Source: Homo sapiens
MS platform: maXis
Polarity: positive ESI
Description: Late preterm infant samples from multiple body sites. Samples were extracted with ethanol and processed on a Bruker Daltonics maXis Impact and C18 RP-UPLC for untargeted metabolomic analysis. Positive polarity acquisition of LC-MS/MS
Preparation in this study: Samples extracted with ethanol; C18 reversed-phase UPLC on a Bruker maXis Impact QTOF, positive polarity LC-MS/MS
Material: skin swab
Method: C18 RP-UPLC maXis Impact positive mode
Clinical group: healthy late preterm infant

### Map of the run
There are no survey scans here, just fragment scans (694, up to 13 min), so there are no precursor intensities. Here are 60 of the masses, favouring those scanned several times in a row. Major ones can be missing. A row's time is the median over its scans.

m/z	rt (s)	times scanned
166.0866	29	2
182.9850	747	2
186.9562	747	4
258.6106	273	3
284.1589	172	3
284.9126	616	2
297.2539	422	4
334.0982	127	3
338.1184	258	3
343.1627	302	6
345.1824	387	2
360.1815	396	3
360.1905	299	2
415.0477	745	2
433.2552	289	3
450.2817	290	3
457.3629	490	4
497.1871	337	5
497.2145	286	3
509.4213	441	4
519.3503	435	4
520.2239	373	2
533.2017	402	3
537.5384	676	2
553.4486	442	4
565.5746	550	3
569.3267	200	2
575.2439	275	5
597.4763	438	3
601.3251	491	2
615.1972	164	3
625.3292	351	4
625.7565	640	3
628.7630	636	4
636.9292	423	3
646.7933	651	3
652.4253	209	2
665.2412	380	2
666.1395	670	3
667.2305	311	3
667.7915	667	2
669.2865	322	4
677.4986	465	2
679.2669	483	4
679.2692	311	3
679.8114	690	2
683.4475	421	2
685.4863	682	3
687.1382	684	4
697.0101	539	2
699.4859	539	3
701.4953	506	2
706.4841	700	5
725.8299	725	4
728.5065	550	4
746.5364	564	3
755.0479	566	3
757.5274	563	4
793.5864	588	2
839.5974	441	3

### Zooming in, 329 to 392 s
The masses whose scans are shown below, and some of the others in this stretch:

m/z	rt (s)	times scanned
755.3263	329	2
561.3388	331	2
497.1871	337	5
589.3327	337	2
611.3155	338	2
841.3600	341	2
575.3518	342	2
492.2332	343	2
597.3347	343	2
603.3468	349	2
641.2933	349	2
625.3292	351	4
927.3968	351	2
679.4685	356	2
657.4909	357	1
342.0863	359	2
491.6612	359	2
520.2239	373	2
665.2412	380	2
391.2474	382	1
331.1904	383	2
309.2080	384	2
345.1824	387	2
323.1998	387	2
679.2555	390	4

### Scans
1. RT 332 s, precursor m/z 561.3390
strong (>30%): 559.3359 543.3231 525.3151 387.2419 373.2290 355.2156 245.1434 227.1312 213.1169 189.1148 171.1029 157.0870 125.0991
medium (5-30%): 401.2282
Mass differences fit 2 H2O to 525.3151. Formula: undetermined. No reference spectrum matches.

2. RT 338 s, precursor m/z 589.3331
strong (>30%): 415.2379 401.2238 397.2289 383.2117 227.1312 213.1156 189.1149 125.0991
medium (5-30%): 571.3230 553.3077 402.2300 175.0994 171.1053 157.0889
Mass differences fit H2O to 571.3230, 2 H2O to 553.3077. Formula: undetermined. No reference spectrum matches.

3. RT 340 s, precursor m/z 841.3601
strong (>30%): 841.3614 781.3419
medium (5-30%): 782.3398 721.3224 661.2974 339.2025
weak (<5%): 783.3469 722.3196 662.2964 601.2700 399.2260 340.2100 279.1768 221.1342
Mass differences fit C2H4O2 to 781.3419, C6H12O6 to 661.2974. Formula: undetermined. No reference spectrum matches.

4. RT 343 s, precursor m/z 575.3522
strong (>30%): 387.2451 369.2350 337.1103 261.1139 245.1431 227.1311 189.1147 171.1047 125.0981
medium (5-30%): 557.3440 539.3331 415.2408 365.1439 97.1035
Mass differences fit H2O to 557.3440, 2 H2O to 539.3331. Ranked ion formulas (unconfirmed): C28H51N2O10+, score 0.52; C35H47N2O5+, score 0.26. Top candidate: [M+H]+ of C28H50N2O10. Assuming C28H51N2O10+: peaks explained: 557.3440 C28H49N2O9+, 539.3331 C28H47N2O8+, 387.2451 C19H35N2O6+, 365.1439 C15H25O10+, 337.1103 C13H21O10+, 261.1139 C15H17O4+, 125.0981 C8H13O+. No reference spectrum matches.

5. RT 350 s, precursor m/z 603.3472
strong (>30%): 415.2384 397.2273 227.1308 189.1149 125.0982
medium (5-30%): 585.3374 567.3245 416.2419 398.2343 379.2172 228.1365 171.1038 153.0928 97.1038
Ion formula probably C30H51O12+.
Peaks: 125.0982: C8H13O+ | 153.0928: C9H13O2+ | 171.1038: C9H15O3+ | 227.1308: C12H19O4+ | 397.2273: C21H33O7+ | 415.2384: C21H35O8+

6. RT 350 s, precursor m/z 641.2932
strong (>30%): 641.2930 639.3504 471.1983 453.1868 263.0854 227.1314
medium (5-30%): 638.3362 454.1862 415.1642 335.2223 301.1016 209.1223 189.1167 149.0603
Ion formula probably C30H50KO12+. This ion alone may not settle the call. Confidence 0.88.
Peaks: 149.0603: C9H9O2+ | 335.2223: C20H31O4+ | 415.1642: C19H27O10+ | 453.1868: C21H34KO8+ | 471.1983: C21H36KO9+ | 641.2930: C30H50KO12+ precursor

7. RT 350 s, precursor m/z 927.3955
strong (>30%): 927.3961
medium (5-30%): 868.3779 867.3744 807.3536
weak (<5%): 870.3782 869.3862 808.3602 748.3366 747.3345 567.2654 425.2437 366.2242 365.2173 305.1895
Mass differences fit C2H4O2 to 867.3744, C6H12O6 to 747.3345. Formula: undetermined. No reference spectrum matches.

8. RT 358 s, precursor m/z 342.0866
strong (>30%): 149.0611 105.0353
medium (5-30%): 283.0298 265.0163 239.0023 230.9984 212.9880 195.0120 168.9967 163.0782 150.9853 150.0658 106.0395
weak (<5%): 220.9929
Ranked ion formulas (unconfirmed): C11H21ClN3O5S+, score 0.27. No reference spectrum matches.

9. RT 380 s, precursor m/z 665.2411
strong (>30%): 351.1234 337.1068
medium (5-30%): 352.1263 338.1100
Ranked ion formulas (unconfirmed): C39H37O10+, score 0.13. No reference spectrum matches.

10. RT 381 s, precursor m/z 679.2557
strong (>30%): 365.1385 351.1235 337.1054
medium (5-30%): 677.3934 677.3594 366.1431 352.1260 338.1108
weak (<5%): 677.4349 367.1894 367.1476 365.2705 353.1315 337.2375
Ion C38H40NaO10+, likely [2M+Na]+ of C19H20O5; structure open. This ion alone may not settle the call. Confidence 0.82.

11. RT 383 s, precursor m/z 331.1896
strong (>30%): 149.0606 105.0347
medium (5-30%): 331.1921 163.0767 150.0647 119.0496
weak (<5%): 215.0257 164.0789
Tentatively 2-(2-heptoxyethoxy)ethyl benzoate, CCCCCCCOCCOCCOC(=O)c1ccccc1 (C18H28O4, [M+Na]+). Confidence 0.58.
Candidates for C18H28O4 [M+Na]+, with the chance of each: 58% 2-(2-heptoxyethoxy)ethyl benzoate, CCCCCCCOCCOCCOC(=O)c1ccccc1 | 42% something else
Peaks: 105.0347: C7H5O+ | 119.0496: C8H7O+ | 149.0606: C9H9O2+ | 163.0767: C10H11O2+ | 331.1921: C18H28NaO4+ precursor

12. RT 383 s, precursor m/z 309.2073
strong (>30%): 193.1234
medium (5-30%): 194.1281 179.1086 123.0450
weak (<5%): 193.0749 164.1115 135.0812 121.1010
Comes out with scan 11, and together they fit one molecule, C18H28O4, as [M+Na]+ there and [M+H]+ here. So this ion is probably C18H29O4+.
Peaks: 123.0450: C7H7O2+ | 179.1086: C11H15O2+ | 193.1234: C12H17O2+

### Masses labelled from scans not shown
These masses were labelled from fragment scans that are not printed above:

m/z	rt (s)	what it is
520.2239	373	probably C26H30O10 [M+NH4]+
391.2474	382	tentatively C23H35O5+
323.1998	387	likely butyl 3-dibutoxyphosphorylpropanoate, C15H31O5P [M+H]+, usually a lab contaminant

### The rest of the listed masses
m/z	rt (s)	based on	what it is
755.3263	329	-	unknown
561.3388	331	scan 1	unknown
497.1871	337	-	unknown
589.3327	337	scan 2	unknown
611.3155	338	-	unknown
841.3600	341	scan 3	unknown
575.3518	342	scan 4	unknown
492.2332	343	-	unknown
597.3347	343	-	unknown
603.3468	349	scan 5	tentatively C30H51O12+
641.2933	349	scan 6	tentatively C30H50KO12+
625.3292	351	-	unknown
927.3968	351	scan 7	unknown
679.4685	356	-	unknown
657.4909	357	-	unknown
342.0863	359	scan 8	unknown
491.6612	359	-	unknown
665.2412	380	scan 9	unknown
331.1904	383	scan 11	tentatively 2-(2-heptoxyethoxy)ethyl benzoate, C18H28O4 [M+Na]+, usually a lab contaminant
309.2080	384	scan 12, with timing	probably [M+H]+ of the molecule that gives 331.1904 (tentatively 2-(2-heptoxyethoxy)ethyl benzoate), usually a lab contaminant
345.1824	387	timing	probably [M+Na]+ of the molecule that gives 323.1998 (likely butyl 3-dibutoxyphosphorylpropanoate), usually a lab contaminant
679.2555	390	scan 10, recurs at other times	probably C19H20O5 [2M+Na]+ (perhaps background, or a peak's tail)

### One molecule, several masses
- At 383 s, 2 masses probably come from one molecule, tentatively 2-(2-heptoxyethoxy)ethyl benzoate (C18H28O4), usually a lab contaminant: 331.1904 [M+Na]+ and 309.2080 [M+H]+.
- At 387 s, 2 masses probably come from one molecule, likely butyl 3-dibutoxyphosphorylpropanoate (C15H31O5P), usually a lab contaminant: 323.1998 [M+H]+ and 345.1824 [M+Na]+.